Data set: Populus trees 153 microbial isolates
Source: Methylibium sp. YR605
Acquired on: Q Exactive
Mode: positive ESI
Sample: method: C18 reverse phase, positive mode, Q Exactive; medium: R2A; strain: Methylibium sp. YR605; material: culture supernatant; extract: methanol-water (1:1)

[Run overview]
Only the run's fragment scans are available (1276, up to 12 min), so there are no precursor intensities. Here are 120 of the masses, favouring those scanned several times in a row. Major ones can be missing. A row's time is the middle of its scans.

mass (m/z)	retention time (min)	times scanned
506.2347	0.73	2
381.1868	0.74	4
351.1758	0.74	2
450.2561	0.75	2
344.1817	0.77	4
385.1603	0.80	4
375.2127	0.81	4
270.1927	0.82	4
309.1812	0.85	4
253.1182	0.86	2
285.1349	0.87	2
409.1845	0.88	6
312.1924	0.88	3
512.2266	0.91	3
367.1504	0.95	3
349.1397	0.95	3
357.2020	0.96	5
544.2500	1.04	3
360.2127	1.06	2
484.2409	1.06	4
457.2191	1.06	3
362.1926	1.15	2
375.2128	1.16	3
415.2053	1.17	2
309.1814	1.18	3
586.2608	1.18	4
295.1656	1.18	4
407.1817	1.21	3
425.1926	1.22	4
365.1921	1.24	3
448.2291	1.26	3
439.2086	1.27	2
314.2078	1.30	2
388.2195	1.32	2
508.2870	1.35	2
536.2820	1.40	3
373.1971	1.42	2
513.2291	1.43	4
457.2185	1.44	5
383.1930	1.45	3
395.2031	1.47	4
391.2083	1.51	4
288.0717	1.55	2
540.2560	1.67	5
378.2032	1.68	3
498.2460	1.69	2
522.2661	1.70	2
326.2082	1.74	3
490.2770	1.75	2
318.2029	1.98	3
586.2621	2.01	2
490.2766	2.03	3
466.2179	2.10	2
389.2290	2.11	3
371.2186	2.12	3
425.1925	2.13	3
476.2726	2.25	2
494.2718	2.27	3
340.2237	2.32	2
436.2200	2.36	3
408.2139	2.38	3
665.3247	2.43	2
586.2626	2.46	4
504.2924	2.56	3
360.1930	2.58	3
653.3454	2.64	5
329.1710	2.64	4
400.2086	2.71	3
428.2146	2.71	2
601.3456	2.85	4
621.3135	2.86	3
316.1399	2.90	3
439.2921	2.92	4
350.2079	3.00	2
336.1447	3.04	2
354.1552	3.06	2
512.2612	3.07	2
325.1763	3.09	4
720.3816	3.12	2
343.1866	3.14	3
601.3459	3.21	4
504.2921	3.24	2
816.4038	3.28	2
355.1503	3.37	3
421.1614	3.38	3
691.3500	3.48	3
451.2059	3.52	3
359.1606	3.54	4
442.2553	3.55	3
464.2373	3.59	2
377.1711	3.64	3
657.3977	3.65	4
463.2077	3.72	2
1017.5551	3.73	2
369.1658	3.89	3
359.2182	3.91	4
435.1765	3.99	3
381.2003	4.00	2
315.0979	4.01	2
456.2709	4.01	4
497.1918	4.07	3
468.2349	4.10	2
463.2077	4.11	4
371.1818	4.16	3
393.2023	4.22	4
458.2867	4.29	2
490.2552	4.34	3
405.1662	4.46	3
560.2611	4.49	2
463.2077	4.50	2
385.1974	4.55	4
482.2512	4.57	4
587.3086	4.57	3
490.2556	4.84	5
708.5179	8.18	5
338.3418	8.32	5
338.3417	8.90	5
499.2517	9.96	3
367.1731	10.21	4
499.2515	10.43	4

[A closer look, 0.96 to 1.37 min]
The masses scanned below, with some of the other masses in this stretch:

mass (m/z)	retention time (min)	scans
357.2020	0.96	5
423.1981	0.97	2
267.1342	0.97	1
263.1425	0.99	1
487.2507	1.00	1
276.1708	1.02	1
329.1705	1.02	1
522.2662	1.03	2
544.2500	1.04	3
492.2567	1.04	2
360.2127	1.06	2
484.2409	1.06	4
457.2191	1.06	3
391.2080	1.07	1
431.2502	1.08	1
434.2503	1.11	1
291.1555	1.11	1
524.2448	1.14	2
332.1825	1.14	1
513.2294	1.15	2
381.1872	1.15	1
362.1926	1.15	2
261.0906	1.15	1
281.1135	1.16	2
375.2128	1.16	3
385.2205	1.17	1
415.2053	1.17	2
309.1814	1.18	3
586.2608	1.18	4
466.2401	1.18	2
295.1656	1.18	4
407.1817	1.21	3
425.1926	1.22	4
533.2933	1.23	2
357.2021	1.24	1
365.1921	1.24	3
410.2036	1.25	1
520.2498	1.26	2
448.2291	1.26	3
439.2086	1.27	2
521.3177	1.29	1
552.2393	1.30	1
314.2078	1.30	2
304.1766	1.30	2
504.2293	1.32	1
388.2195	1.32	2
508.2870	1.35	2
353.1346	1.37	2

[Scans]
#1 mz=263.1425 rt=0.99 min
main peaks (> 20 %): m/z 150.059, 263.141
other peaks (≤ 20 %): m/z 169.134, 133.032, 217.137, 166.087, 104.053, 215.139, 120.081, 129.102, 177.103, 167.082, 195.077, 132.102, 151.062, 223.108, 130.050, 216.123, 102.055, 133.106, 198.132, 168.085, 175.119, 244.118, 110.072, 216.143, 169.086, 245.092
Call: Tentatively H-Ile-Met-OH, CCC(C)C(N)C(=O)NC(CCSC)C(=O)O or a related isomer (C11H22N2O3S, [M+H]+).
Peak assignments:
  104.053 C4H10NS+
  133.032 C5H9O2S+
  150.059 C5H12NO2S+
  166.087 C9H12NO2+
  169.134 C9H17N2O+ (loss of C2H6O2S)
  177.103 C10H13N2O+
  215.139 C10H19N2O3+ (loss of CH4S)
  217.137 C10H21N2OS+ (loss of CH2O2)
  263.141 C11H23N2O3S+ precursor

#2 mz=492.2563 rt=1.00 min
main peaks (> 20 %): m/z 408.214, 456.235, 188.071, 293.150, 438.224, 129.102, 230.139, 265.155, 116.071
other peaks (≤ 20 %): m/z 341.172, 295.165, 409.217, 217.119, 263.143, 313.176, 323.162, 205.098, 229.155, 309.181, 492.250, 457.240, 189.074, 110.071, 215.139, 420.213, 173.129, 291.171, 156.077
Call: Likely formula C21H37N3O10 ([M+H]+, ion C21H38N3O10+).
Peak assignments:
  110.071 C5H8N3+
  116.071 C5H10NO2+
  156.077 C6H10N3O2+
  173.129 C8H17N2O2+
  188.071 C11H10NO2+
  205.098 C11H13N2O2+
  215.139 C10H19N2O3+
  217.119 C9H17N2O4+
  229.155 C11H21N2O3+
  230.139 C11H20NO4+
  263.143 C19H19O+
  265.155 C14H21N2O3+
  295.165 C15H23N2O4+
  309.181 C16H25N2O4+
  313.176 C15H25N2O5+
  341.172 C16H25N2O6+
  408.214 C20H30N3O6+
  420.213 C21H30N3O6+
  438.224 C21H32N3O7+ (loss of 3 H2O)
  456.235 C21H34N3O8+ (loss of 2 H2O)
  492.250 C21H38N3O10+ precursor

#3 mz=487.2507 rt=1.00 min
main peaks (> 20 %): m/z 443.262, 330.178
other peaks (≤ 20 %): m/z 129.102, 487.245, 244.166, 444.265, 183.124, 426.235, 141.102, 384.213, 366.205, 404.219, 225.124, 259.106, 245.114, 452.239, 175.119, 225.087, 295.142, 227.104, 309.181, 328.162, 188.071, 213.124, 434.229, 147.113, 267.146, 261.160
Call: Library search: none. Formula: undetermined. Neutral losses: CO2 to 443.262. Small ions: 141.102 C7H13N2O+.

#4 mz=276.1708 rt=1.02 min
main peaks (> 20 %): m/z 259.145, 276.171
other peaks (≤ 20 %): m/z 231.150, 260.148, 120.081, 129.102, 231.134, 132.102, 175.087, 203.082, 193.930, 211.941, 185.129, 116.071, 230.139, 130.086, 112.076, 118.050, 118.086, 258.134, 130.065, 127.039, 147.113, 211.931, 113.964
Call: Composition C15H22N3O2+; not identified further.
Peak assignments:
  132.102 C6H14NO2+
  175.087 C10H11N2O+
  203.082 C11H11N2O2+ (loss of C4H11N)
  231.150 C14H19N2O+ (loss of CH3NO)
  259.145 C15H19N2O2+ (loss of NH3)
  276.171 C15H22N3O2+ precursor
Ranked candidates for C15H21N3O2 [M+H]+:
  3-(4-aminobutyl)-6-benzylpiperazine-2,5-dione, NCCCCC1NC(=O)C(Cc2ccccc2)NC1=O, p=0.39
  other, p=0.61

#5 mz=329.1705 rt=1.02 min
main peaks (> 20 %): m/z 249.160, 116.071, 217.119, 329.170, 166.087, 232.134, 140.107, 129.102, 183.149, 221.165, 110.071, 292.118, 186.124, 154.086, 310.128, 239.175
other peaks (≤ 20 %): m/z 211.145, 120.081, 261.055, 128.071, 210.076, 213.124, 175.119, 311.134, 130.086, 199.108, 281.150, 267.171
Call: Ion formula probably C15H25N2O6+. The call may need more than this one scan.
Peak assignments:
  116.071 C5H10NO2+
  128.071 C6H10NO2+
  130.086 C6H12NO2+
  140.107 C8H14NO+
  154.086 C8H12NO2+
  166.087 C9H12NO2+
  183.149 C10H19N2O+
  199.108 C9H15N2O3+
  210.076 C10H12NO4+
  211.145 C11H19N2O2+
  213.124 C10H17N2O3+
  217.119 C9H17N2O4+
  221.165 C13H21N2O+
  232.134 C14H18NO2+
  239.175 C13H23N2O2+ (loss of C2H2O4)
  249.160 C14H21N2O2+ (loss of CH4O4)
  267.171 C14H23N2O3+ (loss of CH2O3)
  281.150 C14H21N2O4+ (loss of CH4O2)
  329.170 C15H25N2O6+ precursor

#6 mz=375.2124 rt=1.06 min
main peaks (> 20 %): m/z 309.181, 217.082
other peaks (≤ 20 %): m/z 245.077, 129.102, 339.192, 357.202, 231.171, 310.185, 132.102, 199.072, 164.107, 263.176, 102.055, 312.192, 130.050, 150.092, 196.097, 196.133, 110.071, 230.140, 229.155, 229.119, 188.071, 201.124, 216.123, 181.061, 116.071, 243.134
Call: Likely formula C17H30N2O7 ([M+H]+, ion C17H31N2O7+).
Peak assignments:
  102.055 C4H8NO2+
  116.071 C5H10NO2+
  130.050 C5H8NO3+
  132.102 C6H14NO2+
  150.092 C9H12NO+
  164.107 C10H14NO+
  181.061 C8H9N2O3+
  188.071 C11H10NO2+
  196.097 C10H14NO3+
  196.133 C11H18NO2+
  199.072 C8H11N2O4+
  201.124 C9H17N2O3+
  216.123 C10H18NO4+
  217.082 C8H13N2O5+
  229.119 C10H17N2O4+
  229.155 C11H21N2O3+
  230.140 C11H20NO4+
  231.171 C11H23N2O3+
  243.134 C11H19N2O4+
  245.077 C9H13N2O6+
  263.176 C15H23N2O2+
  309.181 C16H25N2O4+
  339.192 C17H27N2O5+ (loss of 2 H2O)
  357.202 C17H29N2O6+ (loss of H2O)

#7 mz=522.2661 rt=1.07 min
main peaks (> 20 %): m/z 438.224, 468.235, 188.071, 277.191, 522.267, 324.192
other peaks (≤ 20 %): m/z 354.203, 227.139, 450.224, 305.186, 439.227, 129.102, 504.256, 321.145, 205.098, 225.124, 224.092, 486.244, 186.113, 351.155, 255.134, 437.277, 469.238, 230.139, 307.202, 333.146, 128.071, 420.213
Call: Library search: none. Formula: undetermined. Neutral losses: H2O to 504.256, 2 H2O to 486.244, 3 H2O to 468.235. Small ions: 128.071 C6H10NO2+.

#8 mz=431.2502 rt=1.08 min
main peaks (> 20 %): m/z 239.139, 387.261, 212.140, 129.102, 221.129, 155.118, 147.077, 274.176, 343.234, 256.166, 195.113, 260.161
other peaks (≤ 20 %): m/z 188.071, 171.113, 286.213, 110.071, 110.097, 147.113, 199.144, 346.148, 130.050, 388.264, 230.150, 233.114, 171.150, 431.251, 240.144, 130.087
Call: Likely formula C19H34N4O7 ([M+H]+, ion C19H35N4O7+).
Peak assignments:
  110.071 C5H8N3+
  110.097 C7H12N+
  130.050 C5H8NO3+
  130.087 C6H12NO2+
  147.077 C5H11N2O3+
  147.113 C6H15N2O2+
  155.118 C8H15N2O+
  171.113 C8H15N2O2+
  171.150 C9H19N2O+
  188.071 C11H10NO2+
  195.113 C10H15N2O2+
  199.144 C10H19N2O2+
  212.140 C10H18N3O2+
  221.129 C12H17N2O2+
  230.150 C10H20N3O3+
  233.114 C9H17N2O5+
  239.139 C12H19N2O3+
  256.166 C12H22N3O3+
  260.161 C11H22N3O4+
  274.176 C12H24N3O4+
  286.213 C14H28N3O3+
  343.234 C16H31N4O4+ (loss of C3H4O3)
  346.148 C13H22N4O7+•
  387.261 C18H35N4O5+ (loss of CO2)
  431.251 C19H35N4O7+ precursor

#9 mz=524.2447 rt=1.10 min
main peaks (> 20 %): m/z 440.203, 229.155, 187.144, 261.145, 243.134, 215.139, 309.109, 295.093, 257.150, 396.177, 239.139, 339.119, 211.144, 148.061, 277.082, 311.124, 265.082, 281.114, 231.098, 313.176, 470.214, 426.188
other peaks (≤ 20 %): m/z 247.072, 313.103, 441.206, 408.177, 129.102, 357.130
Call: Likely formula C21H37N3O12 ([M+H]+, ion C21H38N3O12+). This scan alone may not settle the call.
Peak assignments:
  148.061 C5H10NO4+
  187.144 C9H19N2O2+
  211.144 C11H19N2O2+
  215.139 C10H19N2O3+
  229.155 C11H21N2O3+
  231.098 C9H15N2O5+
  239.139 C12H19N2O3+
  243.134 C11H19N2O4+
  247.072 C12H11N2O4+
  257.150 C12H21N2O4+
  261.145 C11H21N2O5+
  265.082 C12H13N2O5+
  277.082 C13H13N2O5+
  281.114 C13H17N2O5+
  313.176 C15H25N2O5+
  396.177 C18H26N3O7+
  408.177 C19H26N3O7+
  426.188 C19H28N3O8+
  440.203 C20H30N3O8+
  470.214 C21H32N3O9+ (loss of 3 H2O)

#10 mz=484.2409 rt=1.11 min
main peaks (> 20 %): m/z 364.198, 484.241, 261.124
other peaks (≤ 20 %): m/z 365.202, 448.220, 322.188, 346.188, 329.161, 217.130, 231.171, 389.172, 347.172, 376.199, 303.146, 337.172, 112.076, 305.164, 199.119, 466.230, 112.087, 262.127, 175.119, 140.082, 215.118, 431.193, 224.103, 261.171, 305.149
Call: Ion formula probably C21H34N5O8+.
Peak assignments:
  217.130 C8H17N4O3+
  261.124 C14H17N2O3+
  322.188 C15H24N5O3+
  346.188 C17H24N5O3+
  364.198 C17H26N5O4+
  448.220 C21H30N5O6+ (loss of 2 H2O)
  484.241 C21H34N5O8+ precursor

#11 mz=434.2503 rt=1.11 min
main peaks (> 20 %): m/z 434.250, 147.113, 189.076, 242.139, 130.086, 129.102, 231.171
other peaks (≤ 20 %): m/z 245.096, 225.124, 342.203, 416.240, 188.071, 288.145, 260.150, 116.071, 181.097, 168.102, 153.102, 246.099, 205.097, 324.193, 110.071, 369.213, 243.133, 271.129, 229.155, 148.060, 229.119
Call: Likely formula C19H35N3O8 ([M+H]+, ion C19H36N3O8+).
Peak assignments:
  110.071 C5H8N3+
  116.071 C5H10NO2+
  130.086 C6H12NO2+
  147.113 C6H15N2O2+
  148.060 C5H10NO4+
  153.102 C8H13N2O+
  168.102 C9H14NO2+
  181.097 C9H13N2O2+
  188.071 C11H10NO2+
  189.076 C8H13O5+
  205.097 C11H13N2O2+
  225.124 C11H17N2O3+
  229.119 C10H17N2O4+
  229.155 C11H21N2O3+
  231.171 C11H23N2O3+
  242.139 C12H20NO4+
  260.150 C12H22NO5+
  271.129 C12H19N2O5+
  288.145 C13H22NO6+
  324.193 C16H26N3O4+
  342.203 C16H28N3O5+ (loss of C3H8O3)
  416.240 C19H34N3O7+ (loss of H2O)
  434.250 C19H36N3O8+ precursor

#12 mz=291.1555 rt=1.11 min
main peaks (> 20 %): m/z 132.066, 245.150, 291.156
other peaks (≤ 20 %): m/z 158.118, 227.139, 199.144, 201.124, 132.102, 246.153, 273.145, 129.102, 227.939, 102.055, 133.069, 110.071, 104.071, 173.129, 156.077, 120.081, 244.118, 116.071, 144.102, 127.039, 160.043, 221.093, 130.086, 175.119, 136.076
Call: Likely formula C12H22N2O6 ([M+H]+, ion C12H23N2O6+). Likely class: Carboxylic acids and derivatives.
Peak assignments:
  132.066 C5H10NO3+
  132.102 C6H14NO2+
  158.118 C8H16NO2+
  199.144 C10H19N2O2+ (loss of C2H4O4)
  201.124 C9H17N2O3+ (loss of C3H6O3)
  227.139 C11H19N2O3+ (loss of CH2O2 + H2O)
  245.150 C11H21N2O4+ (loss of CH2O2)
  291.156 C12H23N2O6+ precursor

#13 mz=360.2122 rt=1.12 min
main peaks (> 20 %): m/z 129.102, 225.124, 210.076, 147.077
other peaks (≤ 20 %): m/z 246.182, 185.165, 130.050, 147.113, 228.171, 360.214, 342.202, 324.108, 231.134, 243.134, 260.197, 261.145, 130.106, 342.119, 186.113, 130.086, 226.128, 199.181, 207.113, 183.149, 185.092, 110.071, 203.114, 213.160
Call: Likely formula C16H29N3O6 ([M+H]+, ion C16H30N3O6+).
Peak assignments:
  110.071 C5H8N3+
  130.050 C5H8NO3+
  130.086 C6H12NO2+
  147.077 C5H11N2O3+
  147.113 C6H15N2O2+
  183.149 C10H19N2O+
  185.092 C8H13N2O3+
  185.165 C10H21N2O+
  186.113 C9H16NO3+
  199.181 C11H23N2O+
  225.124 C11H17N2O3+
  228.171 C11H22N3O2+
  231.134 C10H19N2O4+
  243.134 C11H19N2O4+
  246.182 C11H24N3O3+
  260.197 C12H26N3O3+
  261.145 C11H21N2O5+ (loss of C5H9NO)
  342.202 C16H28N3O5+ (loss of H2O)
  360.214 C16H30N3O6+ precursor

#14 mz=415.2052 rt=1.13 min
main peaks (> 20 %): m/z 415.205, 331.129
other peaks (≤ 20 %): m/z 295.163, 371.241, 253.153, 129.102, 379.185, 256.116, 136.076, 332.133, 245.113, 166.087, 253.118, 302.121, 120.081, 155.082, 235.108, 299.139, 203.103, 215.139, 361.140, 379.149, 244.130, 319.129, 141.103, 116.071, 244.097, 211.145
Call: Likely formula C17H32N2O8 ([M+Na]+, ion C17H32N2NaO8+). Likely class: Carboxylic acids and derivatives.
Peak assignments:
  116.071 C5H10NO2+
  136.076 C8H10NO+
  141.103 C7H13N2O+
  155.082 C7H11N2O2+
  166.087 C9H12NO2+
  203.103 C8H15N2O4+
  211.145 C11H19N2O2+
  215.139 C10H19N2O3+
  244.097 C14H14NO3+
  245.113 C10H17N2O5+
  253.153 C11H22N2NaO3+
  256.116 C10H19NNaO5+
  295.163 C13H24N2NaO4+
  302.121 C11H21NNaO7+
  415.205 C17H32N2NaO8+ precursor

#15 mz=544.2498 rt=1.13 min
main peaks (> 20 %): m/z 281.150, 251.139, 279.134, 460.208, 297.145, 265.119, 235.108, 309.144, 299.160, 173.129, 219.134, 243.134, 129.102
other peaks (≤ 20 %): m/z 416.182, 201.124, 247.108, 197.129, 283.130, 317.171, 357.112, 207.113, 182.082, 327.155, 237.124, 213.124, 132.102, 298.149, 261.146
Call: Ion formula probably C24H38N3O11+.
Peak assignments:
  132.102 C6H14NO2+
  173.129 C8H17N2O2+
  182.082 C9H12NO3+
  197.129 C10H17N2O2+
  201.124 C9H17N2O3+
  207.113 C11H15N2O2+
  213.124 C10H17N2O3+
  219.134 C9H19N2O4+
  235.108 C12H15N2O3+
  237.124 C12H17N2O3+
  243.134 C11H19N2O4+
  247.108 C13H15N2O3+
  251.139 C13H19N2O3+
  265.119 C13H17N2O4+
  279.134 C14H19N2O4+
  281.150 C14H21N2O4+
  283.130 C13H19N2O5+
  297.145 C14H21N2O5+
  299.160 C14H23N2O5+
  309.144 C15H21N2O5+
  317.171 C14H25N2O6+
  327.155 C15H23N2O6+
  416.182 C21H26N3O6+
  460.208 C23H30N3O7+

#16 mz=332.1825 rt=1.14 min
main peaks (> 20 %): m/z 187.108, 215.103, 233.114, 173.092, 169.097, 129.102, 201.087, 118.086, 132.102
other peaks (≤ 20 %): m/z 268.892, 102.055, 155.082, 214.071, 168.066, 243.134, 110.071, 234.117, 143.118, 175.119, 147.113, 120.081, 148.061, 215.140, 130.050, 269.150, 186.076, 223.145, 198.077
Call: Likely formula C14H25N3O6 ([M+H]+, ion C14H26N3O6+).
Peak assignments:
  102.055 C4H8NO2+
  110.071 C5H8N3+
  118.086 C5H12NO2+
  130.050 C5H8NO3+
  132.102 C6H14NO2+
  143.118 C7H15N2O+
  147.113 C6H15N2O2+
  148.061 C5H10NO4+
  155.082 C7H11N2O2+
  168.066 C8H10NO3+
  169.097 C8H13N2O2+
  173.092 C7H13N2O3+
  186.076 C8H12NO4+
  187.108 C8H15N2O3+
  198.077 C9H12NO4+
  201.087 C8H13N2O4+
  214.071 C9H12NO5+
  215.103 C9H15N2O4+
  215.140 C10H19N2O3+
  223.145 C12H19N2O2+
  233.114 C9H17N2O5+ (loss of C5H9NO)
  243.134 C11H19N2O4+ (loss of C3H7NO2)
  269.150 C13H21N2O4+ (loss of CH5NO2)

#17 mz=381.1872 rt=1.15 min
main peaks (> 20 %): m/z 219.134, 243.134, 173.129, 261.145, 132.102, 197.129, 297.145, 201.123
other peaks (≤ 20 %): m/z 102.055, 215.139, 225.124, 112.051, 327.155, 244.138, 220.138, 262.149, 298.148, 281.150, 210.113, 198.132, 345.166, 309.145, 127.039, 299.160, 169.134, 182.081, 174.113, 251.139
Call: Likely formula C15H28N2O9 ([M+H]+, ion C15H29N2O9+).
Peak assignments:
  102.055 C4H8NO2+
  132.102 C6H14NO2+
  173.129 C8H17N2O2+
  197.129 C10H17N2O2+
  201.123 C9H17N2O3+
  215.139 C10H19N2O3+
  219.134 C9H19N2O4+
  243.134 C11H19N2O4+
  261.145 C11H21N2O5+
  297.145 C14H21N2O5+
  327.155 C15H23N2O6+ (loss of 3 H2O)

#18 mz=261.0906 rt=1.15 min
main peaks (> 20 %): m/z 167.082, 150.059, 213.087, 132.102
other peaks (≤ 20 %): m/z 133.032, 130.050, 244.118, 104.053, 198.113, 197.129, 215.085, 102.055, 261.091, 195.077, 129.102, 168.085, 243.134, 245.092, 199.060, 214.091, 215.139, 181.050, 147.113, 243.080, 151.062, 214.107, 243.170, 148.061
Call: Likely formula C10H16N2O4S ([M+H]+, ion C10H17N2O4S+). Likely class: Carboxylic acids and derivatives.
Peak assignments:
  102.055 C4H8NO2+
  104.053 C4H10NS+
  130.050 C5H8NO3+
  132.102 C6H14NO2+
  133.032 C5H9O2S+
  150.059 C5H12NO2S+
  167.082 C8H11N2O2+ (loss of C2H6O2S)
  195.077 C9H11N2O3+
  197.129 C10H17N2O2+ (loss of O2S)
  198.113 C10H16NO3+ (loss of HNOS)
  213.087 C9H13N2O4+ (loss of CH4S)
  215.085 C9H15N2O2S+ (loss of CH2O2)
  261.091 C10H17N2O4S+ precursor

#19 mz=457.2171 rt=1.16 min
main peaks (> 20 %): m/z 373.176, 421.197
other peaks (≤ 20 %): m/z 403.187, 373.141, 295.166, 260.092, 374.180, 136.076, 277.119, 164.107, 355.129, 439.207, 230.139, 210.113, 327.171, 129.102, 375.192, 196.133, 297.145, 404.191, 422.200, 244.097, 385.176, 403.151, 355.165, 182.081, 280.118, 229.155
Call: Likely formula C21H32N2O9 ([M+H]+, ion C21H33N2O9+).
Peak assignments:
  136.076 C8H10NO+
  164.107 C10H14NO+
  210.113 C11H16NO3+
  230.139 C11H20NO4+
  277.119 C14H17N2O4+
  295.166 C15H23N2O4+
  327.171 C19H23N2O3+
  355.129 C19H19N2O5+
  373.141 C19H21N2O6+
  373.176 C20H25N2O5+
  403.187 C21H27N2O6+ (loss of 3 H2O)
  421.197 C21H29N2O7+ (loss of 2 H2O)
  439.207 C21H31N2O8+ (loss of H2O)

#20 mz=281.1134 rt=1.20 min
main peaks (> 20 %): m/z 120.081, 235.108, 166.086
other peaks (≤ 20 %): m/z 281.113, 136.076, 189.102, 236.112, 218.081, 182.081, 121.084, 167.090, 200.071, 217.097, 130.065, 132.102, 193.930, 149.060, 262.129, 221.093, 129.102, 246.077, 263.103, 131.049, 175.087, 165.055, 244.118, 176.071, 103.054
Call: C13H16N2O5, [M+H]+: Asp-Phe or an isomer (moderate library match). NC(CC(=O)O)C(O)=NC(Cc1ccccc1)C(=O)O.
Peak assignments:
  103.054 C8H7+
  130.065 C9H8N+
  131.049 C9H7O+
  149.060 C9H9O2+
  166.086 C9H12NO2+
  175.087 C10H11N2O+
  200.071 C12H10NO2+
  217.097 C12H13N2O2+ (loss of CH2O2 + H2O)
  221.093 C11H13N2O3+ (loss of C2H4O2)
  235.108 C12H15N2O3+ (loss of CH2O2)
  246.077 C13H12NO4+ (loss of H2O + NH3)
  281.113 C13H17N2O5+ precursor

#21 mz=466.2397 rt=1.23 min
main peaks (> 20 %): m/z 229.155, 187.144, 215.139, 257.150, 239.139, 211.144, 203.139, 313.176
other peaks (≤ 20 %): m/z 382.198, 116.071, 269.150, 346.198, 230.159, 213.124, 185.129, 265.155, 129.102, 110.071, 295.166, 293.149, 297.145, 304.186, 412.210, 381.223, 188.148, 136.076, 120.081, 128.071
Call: Ion formula probably C19H36N3O10+.
Peak assignments:
  110.071 C5H8N3+
  116.071 C5H10NO2+
  185.129 C9H17N2O2+
  187.144 C9H19N2O2+
  203.139 C9H19N2O3+
  211.144 C11H19N2O2+
  213.124 C10H17N2O3+
  215.139 C10H19N2O3+
  229.155 C11H21N2O3+
  239.139 C12H19N2O3+
  257.150 C12H21N2O4+
  269.150 C13H21N2O4+
  313.176 C15H25N2O5+
  346.198 C15H28N3O6+
  382.198 C18H28N3O6+

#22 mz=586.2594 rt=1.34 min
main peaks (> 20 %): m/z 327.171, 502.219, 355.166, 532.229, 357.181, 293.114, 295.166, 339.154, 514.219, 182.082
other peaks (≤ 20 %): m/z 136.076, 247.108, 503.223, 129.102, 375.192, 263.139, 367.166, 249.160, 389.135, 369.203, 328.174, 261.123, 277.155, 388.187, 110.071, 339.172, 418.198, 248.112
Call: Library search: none. Formula: undetermined. Neutral losses: 3 H2O to 532.229. Small ions: 136.076 C8H10NO+, 110.071 C5H8N3+. Commonly read as 136.076 (tyrosine immonium), though other structures fit.

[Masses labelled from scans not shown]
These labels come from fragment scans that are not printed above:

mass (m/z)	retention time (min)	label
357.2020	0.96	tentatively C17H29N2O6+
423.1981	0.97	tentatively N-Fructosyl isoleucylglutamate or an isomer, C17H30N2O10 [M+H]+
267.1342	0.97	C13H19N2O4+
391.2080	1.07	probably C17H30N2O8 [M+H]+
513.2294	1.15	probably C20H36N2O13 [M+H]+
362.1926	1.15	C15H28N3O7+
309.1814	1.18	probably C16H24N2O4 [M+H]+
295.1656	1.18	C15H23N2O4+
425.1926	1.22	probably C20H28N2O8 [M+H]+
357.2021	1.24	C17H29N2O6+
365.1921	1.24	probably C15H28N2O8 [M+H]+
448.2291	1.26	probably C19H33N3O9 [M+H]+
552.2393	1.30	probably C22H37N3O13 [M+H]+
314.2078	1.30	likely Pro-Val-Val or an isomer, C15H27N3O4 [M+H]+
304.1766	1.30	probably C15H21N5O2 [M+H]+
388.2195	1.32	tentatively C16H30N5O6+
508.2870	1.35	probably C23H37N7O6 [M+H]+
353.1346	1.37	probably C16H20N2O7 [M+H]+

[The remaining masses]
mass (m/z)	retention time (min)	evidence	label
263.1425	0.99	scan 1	tentatively H-Ile-Met-OH or an isomer, C11H22N2O3S [M+H]+
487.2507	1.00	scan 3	unassigned
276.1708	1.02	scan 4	C15H22N3O2+
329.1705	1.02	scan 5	tentatively C15H25N2O6+
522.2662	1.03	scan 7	unassigned
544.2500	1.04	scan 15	tentatively C24H38N3O11+
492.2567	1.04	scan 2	probably C21H37N3O10 [M+H]+
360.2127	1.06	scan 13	probably C16H29N3O6 [M+H]+
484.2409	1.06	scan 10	tentatively C21H34N5O8+
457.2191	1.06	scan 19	probably C21H32N2O9 [M+H]+
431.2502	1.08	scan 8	probably C19H34N4O7 [M+H]+
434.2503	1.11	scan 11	probably C19H35N3O8 [M+H]+
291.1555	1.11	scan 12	probably C12H22N2O6 [M+H]+
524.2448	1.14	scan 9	probably C21H37N3O12 [M+H]+
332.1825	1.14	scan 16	probably C14H25N3O6 [M+H]+
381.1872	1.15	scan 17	probably C15H28N2O9 [M+H]+
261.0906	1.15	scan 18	probably C10H16N2O4S [M+H]+
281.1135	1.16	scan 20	tentatively Asp-Phe or an isomer, C13H16N2O5 [M+H]+
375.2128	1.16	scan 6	probably C17H30N2O7 [M+H]+
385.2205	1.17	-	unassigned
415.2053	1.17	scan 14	probably C17H32N2O8 [M+Na]+
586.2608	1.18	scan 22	unassigned
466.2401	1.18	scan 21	tentatively C19H36N3O10+
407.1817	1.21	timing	probably [M+H-H2O]+ of the molecule that gives 425.1926 (C20H28N2O8)
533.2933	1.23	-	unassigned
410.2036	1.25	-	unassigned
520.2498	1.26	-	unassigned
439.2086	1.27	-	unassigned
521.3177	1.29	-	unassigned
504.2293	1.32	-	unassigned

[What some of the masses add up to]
- At 1.22 min, 2 masses probably come from one molecule, C20H28N2O8: 425.1926 [M+H]+ and 407.1817 [M+H-H2O]+.